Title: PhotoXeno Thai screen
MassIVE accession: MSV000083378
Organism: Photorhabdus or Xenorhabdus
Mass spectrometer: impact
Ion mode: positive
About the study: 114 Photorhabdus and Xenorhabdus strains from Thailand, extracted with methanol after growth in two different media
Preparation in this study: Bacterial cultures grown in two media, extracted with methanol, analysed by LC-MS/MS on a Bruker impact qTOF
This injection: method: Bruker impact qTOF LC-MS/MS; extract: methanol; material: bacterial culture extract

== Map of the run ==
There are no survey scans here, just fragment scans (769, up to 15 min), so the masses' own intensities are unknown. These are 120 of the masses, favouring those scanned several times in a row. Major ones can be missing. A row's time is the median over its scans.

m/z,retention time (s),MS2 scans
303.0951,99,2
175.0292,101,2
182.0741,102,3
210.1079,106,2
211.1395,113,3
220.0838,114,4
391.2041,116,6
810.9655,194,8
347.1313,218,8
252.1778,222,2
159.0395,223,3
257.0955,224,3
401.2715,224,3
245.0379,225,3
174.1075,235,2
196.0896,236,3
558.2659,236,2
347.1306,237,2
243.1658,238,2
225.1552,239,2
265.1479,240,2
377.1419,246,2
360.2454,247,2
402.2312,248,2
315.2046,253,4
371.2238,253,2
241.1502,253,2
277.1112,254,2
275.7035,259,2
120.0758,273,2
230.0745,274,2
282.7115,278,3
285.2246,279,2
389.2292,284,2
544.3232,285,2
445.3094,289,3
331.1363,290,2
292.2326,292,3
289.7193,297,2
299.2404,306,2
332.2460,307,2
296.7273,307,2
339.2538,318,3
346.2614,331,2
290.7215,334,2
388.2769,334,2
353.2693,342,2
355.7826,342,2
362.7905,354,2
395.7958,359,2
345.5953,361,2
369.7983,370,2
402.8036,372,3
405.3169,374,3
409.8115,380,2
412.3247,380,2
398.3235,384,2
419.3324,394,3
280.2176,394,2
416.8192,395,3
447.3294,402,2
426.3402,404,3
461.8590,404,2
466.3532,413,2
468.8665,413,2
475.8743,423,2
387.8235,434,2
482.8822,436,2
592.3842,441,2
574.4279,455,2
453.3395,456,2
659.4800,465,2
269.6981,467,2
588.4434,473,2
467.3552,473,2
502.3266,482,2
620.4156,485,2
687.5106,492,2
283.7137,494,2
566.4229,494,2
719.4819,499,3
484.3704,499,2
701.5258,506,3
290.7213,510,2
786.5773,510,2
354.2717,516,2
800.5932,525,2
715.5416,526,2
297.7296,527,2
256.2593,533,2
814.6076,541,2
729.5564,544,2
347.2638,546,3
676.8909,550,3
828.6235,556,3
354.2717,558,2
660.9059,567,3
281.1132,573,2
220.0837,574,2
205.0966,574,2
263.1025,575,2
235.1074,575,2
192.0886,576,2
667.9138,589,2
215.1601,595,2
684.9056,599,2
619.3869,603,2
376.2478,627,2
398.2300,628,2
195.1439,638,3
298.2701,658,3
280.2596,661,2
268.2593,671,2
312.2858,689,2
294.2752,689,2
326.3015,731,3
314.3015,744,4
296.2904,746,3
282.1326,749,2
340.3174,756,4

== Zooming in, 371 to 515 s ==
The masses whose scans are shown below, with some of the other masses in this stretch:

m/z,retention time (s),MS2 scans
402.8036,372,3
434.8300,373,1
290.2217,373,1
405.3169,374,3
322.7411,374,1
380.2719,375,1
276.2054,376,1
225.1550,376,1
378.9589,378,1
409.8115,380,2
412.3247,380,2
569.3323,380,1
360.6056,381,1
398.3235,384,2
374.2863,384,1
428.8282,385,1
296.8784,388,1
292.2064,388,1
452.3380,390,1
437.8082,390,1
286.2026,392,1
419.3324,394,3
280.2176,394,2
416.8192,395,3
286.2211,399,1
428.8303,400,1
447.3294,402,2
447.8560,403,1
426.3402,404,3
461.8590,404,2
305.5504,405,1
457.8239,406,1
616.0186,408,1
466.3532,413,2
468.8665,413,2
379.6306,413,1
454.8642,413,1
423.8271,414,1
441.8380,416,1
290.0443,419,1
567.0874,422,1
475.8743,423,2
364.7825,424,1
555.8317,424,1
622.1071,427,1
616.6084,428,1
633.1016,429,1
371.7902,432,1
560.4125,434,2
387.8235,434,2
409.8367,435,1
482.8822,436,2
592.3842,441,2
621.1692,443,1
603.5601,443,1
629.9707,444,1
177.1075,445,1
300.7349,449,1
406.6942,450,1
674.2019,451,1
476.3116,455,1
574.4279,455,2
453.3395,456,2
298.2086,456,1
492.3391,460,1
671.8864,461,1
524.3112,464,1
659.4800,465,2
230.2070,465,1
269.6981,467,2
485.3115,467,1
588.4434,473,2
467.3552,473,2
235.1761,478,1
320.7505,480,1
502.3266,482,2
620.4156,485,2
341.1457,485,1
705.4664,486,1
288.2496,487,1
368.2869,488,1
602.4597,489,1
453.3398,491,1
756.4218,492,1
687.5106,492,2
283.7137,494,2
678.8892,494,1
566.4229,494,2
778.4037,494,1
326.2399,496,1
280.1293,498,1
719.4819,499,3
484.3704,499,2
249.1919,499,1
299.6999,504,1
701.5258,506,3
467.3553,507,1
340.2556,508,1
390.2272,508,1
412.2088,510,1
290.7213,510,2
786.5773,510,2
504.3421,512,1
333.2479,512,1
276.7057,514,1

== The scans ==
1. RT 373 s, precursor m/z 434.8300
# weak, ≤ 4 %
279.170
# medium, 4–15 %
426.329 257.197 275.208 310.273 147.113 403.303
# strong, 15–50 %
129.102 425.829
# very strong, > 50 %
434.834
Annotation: Formula: undetermined. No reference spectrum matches.

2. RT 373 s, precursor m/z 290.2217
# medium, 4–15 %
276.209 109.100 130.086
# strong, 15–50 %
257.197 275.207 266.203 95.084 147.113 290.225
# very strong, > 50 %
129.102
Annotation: Tentative formulas, best first: C17H28N3O+ 0.15. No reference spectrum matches.

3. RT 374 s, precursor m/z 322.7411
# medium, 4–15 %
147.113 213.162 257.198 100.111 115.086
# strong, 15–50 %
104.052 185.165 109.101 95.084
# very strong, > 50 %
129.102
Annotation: By mass alone: 115.086 C5H11N2O+, 109.101 C8H13+, 100.111 C6H14N+. Formula: undetermined. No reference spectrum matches.

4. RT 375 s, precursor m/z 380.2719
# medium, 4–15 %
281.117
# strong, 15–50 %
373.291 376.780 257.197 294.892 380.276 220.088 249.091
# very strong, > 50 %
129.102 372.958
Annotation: Formula: undetermined. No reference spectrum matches.

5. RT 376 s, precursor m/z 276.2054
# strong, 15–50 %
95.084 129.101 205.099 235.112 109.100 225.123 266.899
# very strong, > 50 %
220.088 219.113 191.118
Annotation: Best ion formula, uncertain: C16H26N3O+. Some main peaks are unassigned, so the spectrum may be mixed.

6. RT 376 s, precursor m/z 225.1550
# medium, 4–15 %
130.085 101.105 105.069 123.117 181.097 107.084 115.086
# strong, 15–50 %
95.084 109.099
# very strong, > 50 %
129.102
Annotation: By mass alone: 115.086 C5H11N2O+, 101.105 C5H13N2+. Formula: undetermined. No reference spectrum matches.

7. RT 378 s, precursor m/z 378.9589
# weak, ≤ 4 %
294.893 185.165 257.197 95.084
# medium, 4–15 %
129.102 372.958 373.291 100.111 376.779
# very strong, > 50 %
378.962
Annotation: By mass alone: 100.111 C6H14N+. Formula: undetermined. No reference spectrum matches.

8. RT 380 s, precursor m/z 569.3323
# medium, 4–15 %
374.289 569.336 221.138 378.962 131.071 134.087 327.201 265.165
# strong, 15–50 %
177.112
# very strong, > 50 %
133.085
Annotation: Best ion formula, uncertain: C31H45N4O6+. This ion alone may not settle the call. (p = 0.69).
Peaks: m/z 569.336 precursor; m/z 327.201 C15H27N4O4+; m/z 131.071 C6H11O3+

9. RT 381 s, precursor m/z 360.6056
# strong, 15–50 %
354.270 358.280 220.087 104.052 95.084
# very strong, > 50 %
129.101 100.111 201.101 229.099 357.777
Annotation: By mass alone: 100.111 C6H14N+. Formula: undetermined. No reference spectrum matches.

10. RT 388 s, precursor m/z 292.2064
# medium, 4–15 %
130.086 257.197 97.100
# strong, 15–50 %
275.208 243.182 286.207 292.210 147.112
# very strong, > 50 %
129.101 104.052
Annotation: By mass alone: 97.100 C7H13+. Formula: undetermined. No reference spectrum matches.

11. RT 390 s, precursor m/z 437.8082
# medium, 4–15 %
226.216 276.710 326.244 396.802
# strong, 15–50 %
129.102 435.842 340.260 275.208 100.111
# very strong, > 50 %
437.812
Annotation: By mass alone: 100.111 C6H14N+. Formula: undetermined. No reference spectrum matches.

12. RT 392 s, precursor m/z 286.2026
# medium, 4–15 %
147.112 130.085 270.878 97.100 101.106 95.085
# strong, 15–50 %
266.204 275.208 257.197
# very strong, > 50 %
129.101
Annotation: By mass alone: 101.106 C5H13N2+, 97.100 C7H13+. Formula: undetermined. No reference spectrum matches.

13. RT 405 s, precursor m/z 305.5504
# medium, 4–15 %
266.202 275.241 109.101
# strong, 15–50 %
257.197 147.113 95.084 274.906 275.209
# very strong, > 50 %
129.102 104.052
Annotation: Formula: undetermined. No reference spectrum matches.

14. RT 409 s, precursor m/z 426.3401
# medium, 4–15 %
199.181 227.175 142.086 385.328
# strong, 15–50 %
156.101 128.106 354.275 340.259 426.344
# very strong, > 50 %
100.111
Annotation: By mass alone: 100.111 C6H14N+. Formula: undetermined. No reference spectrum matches.

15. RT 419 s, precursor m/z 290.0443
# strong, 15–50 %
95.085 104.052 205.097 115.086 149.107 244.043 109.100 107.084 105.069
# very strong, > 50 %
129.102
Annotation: Best ion formula, uncertain: C14H12NO4S+. A better scan would help confirm this. Some main peaks are unassigned, so the spectrum may be mixed.

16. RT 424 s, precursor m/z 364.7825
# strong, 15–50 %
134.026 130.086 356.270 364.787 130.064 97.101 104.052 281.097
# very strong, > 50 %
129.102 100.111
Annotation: By mass alone: 100.111 C6H14N+, 97.101 C7H13+. Formula: undetermined. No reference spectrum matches.

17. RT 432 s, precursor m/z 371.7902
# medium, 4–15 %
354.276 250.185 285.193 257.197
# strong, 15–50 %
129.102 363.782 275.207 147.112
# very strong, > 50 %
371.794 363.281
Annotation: Formula: undetermined. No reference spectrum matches.

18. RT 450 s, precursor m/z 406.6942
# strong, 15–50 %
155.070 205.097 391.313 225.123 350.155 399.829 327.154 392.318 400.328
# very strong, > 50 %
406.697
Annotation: Formula: undetermined. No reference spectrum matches.

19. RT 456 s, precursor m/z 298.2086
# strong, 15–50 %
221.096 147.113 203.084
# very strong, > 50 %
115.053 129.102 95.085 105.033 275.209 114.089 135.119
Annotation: Formula: undetermined. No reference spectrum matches.

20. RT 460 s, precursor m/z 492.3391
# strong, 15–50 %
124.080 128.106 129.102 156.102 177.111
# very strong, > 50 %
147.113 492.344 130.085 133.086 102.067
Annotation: Tentative formulas, best first: C27H46N3O5+ 0.16. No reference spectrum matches.

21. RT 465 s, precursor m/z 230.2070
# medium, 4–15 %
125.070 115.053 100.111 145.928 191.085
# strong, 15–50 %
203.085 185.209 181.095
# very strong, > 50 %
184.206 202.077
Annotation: Formula: undetermined. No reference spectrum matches.

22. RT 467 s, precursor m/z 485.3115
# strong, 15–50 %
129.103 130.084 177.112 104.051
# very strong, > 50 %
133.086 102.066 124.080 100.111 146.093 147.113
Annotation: By mass alone: 129.103 C6H13N2O+, 100.111 C6H14N+. Formula: undetermined. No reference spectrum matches.

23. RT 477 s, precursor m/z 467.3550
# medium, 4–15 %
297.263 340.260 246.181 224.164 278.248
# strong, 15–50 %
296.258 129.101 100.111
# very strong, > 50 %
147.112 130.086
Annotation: By mass alone: 100.111 C6H14N+. Tentative formulas, best first: C25H47N4O4+ 0.09. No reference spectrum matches.

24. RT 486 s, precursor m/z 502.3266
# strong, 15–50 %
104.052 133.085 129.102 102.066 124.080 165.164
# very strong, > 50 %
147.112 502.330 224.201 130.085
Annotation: Ion C25H48N3O5S+, likely [M+H]+ of C25H47N3O5S; structure open. (p = 0.82). Likely class: Carboxylic acids and derivatives.
Chance of each structure for C25H47N3O5S [M+H]+: CCCCC=CCCCCCC(O)CC(=O)NC(CCSC)C(=O)NC(CCCCN)C(=O)O (in silico) (0.10); other (0.90)
Peaks: m/z 502.330 precursor; m/z 224.201 C14H26NO+; m/z 165.164 C12H21+; m/z 147.112 C6H15N2O2+; m/z 130.085 C6H12NO2+; m/z 129.102 C6H13N2O+; m/z 104.052 C4H10NS+; m/z 102.066 C3H8N3O+

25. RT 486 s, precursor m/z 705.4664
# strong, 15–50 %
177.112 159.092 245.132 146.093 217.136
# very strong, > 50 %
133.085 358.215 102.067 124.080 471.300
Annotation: Ion C37H65N6O5S+, likely [M+H]+ of C37H64N6O5S; structure open. (p = 0.85). Likely class: Carboxylic acids and derivatives. A better scan would help confirm this.
Peaks: m/z 217.136 C10H21N2OS+; m/z 159.092 C10H11N2+; m/z 102.067 C3H8N3O+

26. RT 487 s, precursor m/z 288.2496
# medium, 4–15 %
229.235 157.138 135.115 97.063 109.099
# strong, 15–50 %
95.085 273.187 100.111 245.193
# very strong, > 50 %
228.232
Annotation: Best ion formula, uncertain: C16H34NO3+. A better scan would help confirm this. (p = 0.62).
Peaks: m/z 228.232 C14H30NO+ (loss of C2H4O2); m/z 135.115 C10H15+; m/z 109.099 C8H13+; m/z 100.111 C6H14N+; m/z 97.063 C6H9O+; m/z 95.085 C7H11+

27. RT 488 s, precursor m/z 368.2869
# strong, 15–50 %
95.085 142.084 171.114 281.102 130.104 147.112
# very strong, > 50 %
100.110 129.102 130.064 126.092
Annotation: By mass alone: 100.110 C6H14N+. Tentative formulas, best first: C20H38N3O3+ 0.26. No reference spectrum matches.

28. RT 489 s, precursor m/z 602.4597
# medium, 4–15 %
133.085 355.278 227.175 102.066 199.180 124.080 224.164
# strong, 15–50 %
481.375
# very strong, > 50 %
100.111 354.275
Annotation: Ion C34H60N5O4+, likely [M+H]+ of C34H59N5O4; structure open. (p = 0.98). Likely class: Carboxylic acids and derivatives.
Chance of each structure for C34H59N5O4 [M+H]+: CC(C)CC(N)C(=O)NC(CC(C)C)C(=O)N(C)C(CC(C)C)C(=O)N(C)C(CC(C)C)C(=O)NCCc1ccccc1 (0.15); other (0.85)
Peaks: m/z 227.175 C12H23N2O2+; m/z 224.164 C13H22NO2+; m/z 199.180 C11H23N2O+; m/z 102.066 C3H8N3O+; m/z 100.111 C6H14N+

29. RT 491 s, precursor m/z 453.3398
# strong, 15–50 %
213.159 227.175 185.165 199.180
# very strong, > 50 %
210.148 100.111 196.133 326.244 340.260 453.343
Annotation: Best ion formula, uncertain: C24H45N4O4+. (p = 0.55).
Peaks: m/z 453.343 precursor; m/z 227.175 C12H23N2O2+; m/z 213.159 C11H21N2O2+; m/z 210.148 C12H20NO2+; m/z 199.180 C11H23N2O+; m/z 196.133 C11H18NO2+; m/z 185.165 C10H21N2O+; m/z 100.111 C6H14N+

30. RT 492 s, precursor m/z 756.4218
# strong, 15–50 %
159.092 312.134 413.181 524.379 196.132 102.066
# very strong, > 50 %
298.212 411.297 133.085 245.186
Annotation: Ion C38H58N7O9+, likely [M+H]+ of C38H57N7O9; structure open. (p = 0.70).
Peaks: m/z 196.132 C11H18NO2+; m/z 159.092 C10H11N2+; m/z 102.066 C3H8N3O+

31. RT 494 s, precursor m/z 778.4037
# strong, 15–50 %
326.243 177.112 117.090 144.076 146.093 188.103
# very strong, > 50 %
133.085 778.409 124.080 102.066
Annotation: Appears at about the same time as scan 30, and the two masses fit one molecule, C38H57N7O9, as [M+H]+ there and [M+Na]+ here. The ion is then C38H57N7NaO9+.
Peaks: m/z 778.409 precursor; m/z 117.090 C6H13O2+; m/z 102.066 C3H8N3O+

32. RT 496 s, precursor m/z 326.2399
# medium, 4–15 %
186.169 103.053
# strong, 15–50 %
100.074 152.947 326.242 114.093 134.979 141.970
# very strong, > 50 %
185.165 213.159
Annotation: Formula: undetermined. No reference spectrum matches.

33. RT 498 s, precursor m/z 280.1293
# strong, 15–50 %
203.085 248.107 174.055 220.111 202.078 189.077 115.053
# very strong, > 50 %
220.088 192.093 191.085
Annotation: Reads as calcium adduct ion (CaC12H25O3Na+). (p = 0.56)

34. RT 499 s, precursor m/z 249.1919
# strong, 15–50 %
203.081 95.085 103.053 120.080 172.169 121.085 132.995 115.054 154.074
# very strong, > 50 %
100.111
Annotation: By mass alone: 100.111 C6H14N+. Formula: undetermined. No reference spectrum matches.

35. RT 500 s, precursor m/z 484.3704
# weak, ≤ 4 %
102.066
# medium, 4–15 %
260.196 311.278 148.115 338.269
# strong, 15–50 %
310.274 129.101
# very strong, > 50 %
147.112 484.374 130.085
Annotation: Ion C26H50N3O5+, likely [M+H]+ of C26H49N3O5; structure open. (p = 0.85).
Peaks: m/z 484.374 precursor; m/z 338.269 C20H36NO3+; m/z 310.274 C19H36NO2+; m/z 260.196 C12H26N3O3+; m/z 147.112 C6H15N2O2+; m/z 130.085 C6H12NO2+; m/z 129.101 C6H13N2O+

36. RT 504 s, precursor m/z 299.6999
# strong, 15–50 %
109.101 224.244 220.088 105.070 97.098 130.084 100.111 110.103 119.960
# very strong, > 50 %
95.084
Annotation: Formula: undetermined. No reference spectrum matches.

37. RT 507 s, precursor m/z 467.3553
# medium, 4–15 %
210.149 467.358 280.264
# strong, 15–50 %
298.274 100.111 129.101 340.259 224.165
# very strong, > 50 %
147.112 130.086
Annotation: By mass alone: 100.111 C6H14N+. Tentative formulas, best first: C25H47N4O4+ 0.08. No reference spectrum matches.

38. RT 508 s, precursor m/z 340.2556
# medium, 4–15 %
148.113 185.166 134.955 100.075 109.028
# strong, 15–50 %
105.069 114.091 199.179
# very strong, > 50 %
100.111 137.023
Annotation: By mass alone: 100.111 C6H14N+. Formula: undetermined. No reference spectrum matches.

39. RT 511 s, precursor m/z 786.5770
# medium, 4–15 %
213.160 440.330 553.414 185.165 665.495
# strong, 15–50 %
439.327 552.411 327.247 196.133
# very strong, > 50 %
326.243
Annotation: [M+H]+ of C43H75N7O6; a weak lead is CNC(C(=O)NC(C(=O)N(C)C(C(=O)N(C)C(C(=O)N(C)C(C(=O)N(C)C(C(=O)NCCc1ccccc1)C(C)C)C(C)C)C(C)C)C(C)C)C(C)C)C(C)C or something close to it. (p = 0.51). Likely class: Carboxylic acids and derivatives.
Chance of each structure for C43H75N7O6 [M+H]+: CNC(C(=O)NC(C(=O)N(C)C(C(=O)N(C)C(C(=O)N(C)C(C(=O)N(C)C(C(=O)NCCc1ccccc1)C(C)C)C(C)C)C(C)C)C(C)C)C(C)C)C(C)C (0.33); CC(C)C(N)C(=O)N(C)C(C(=O)N(C)C(C(=O)N(C)C(C(=O)N(C)C(C(=O)N(C)C(C(=O)NCCc1ccccc1)C(C)C)C(C)C)C(C)C)C(C)C)C(C)C (in silico) (0.04); other (0.63)
Peaks: m/z 213.160 C11H21N2O2+; m/z 196.133 C11H18NO2+; m/z 185.165 C10H21N2O+

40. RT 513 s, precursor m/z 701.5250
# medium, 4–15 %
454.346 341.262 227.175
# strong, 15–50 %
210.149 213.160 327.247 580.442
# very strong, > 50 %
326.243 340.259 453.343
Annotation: Likely Rhabdopeptide 700.5, CNC(C(=O)N(C)C(CC(C)C)C(=O)N(C)C(C(=O)N(C)C(C(=O)N(C)C(C(=O)NCCc1ccccc1)C(C)C)C(C)C)C(C)C)C(C)C or a close isomer (C39H68N6O5, [M+H]+). (p = 0.72). Likely class: Carboxylic acids and derivatives.
Peaks: m/z 227.175 C12H23N2O2+; m/z 213.160 C11H21N2O2+; m/z 210.149 C12H20NO2+

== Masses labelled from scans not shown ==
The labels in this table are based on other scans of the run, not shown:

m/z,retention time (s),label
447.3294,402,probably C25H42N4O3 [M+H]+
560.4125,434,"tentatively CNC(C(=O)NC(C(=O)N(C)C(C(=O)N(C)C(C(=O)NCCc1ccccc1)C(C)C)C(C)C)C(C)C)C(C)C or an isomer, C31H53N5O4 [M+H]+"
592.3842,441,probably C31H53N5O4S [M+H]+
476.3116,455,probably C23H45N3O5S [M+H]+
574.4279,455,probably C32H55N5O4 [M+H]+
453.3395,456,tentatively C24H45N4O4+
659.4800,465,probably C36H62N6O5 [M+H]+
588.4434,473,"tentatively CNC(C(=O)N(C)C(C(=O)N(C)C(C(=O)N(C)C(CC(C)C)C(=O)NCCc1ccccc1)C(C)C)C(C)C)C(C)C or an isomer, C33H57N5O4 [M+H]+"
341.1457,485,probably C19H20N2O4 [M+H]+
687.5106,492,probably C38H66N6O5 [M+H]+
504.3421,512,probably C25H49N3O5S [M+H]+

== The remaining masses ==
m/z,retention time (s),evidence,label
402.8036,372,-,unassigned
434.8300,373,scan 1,unassigned
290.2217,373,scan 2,unassigned
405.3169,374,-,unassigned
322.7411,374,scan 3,unassigned
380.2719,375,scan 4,unassigned
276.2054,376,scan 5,tentatively C16H26N3O+ (the spectrum may be mixed)
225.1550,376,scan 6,unassigned
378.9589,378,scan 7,unassigned
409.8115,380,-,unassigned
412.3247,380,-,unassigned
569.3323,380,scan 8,tentatively C31H45N4O6+
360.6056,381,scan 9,unassigned
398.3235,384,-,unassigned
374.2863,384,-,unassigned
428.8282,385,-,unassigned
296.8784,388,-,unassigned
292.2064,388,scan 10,unassigned
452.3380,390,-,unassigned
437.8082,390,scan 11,unassigned
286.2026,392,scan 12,unassigned
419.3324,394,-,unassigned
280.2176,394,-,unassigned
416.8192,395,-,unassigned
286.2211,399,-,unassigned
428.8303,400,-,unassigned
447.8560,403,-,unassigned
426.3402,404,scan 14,unassigned
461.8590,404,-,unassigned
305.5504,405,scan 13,unassigned
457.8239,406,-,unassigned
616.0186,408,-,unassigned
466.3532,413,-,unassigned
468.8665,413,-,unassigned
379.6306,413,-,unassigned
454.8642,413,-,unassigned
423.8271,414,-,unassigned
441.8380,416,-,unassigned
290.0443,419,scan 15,tentatively C14H12NO4S+ (the spectrum may be mixed)
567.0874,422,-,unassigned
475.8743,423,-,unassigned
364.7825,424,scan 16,unassigned
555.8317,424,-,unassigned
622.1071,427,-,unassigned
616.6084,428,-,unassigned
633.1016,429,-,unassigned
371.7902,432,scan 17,unassigned
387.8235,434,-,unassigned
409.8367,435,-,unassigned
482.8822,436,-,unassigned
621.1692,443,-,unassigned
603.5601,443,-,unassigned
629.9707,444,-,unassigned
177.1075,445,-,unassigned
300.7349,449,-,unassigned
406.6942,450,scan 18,unassigned
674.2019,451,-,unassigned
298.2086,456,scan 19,unassigned
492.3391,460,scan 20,unassigned
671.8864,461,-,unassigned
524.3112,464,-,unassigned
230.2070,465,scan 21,unassigned
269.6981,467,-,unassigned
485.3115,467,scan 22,unassigned
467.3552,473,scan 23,unassigned
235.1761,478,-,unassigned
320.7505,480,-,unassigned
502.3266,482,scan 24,probably C25H47N3O5S [M+H]+
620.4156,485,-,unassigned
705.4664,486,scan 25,probably C37H64N6O5S [M+H]+
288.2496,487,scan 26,tentatively C16H34NO3+
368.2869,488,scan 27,unassigned
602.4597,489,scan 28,probably C34H59N5O4 [M+H]+
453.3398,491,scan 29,tentatively C24H45N4O4+
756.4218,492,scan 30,probably C38H57N7O9 [M+H]+
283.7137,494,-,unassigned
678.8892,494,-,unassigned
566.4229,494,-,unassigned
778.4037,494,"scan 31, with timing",probably [M+Na]+ of the molecule that gives 756.4218 (C38H57N7O9)
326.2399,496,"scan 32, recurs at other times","unassigned (perhaps background, or a peak's tail)"
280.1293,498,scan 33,probably a calcium adduct ion
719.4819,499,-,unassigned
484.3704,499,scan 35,probably C26H49N3O5 [M+H]+
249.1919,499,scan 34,unassigned
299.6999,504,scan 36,unassigned
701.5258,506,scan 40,"likely Rhabdopeptide 700.5 or an isomer, C39H68N6O5 [M+H]+"
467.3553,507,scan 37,unassigned
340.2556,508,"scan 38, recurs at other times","unassigned (perhaps background, or a peak's tail)"
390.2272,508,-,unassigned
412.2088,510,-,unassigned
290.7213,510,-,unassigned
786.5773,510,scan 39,"tentatively CNC(C(=O)NC(C(=O)N(C)C(C(=O)N(C)C(C(=O)N(C)C(C(=O)N(C)C(C(=O)NCCc1ccccc1)C(C)C)C(C)C)C(C)C)C(C)C)C(C)C)C(C)C or an isomer, C43H75N7O6 [M+H]+"
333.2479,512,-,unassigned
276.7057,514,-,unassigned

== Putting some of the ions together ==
- At 492 s, 2 masses probably come from one molecule, C38H57N7O9: 756.4218 [M+H]+ and 778.4037 [M+Na]+.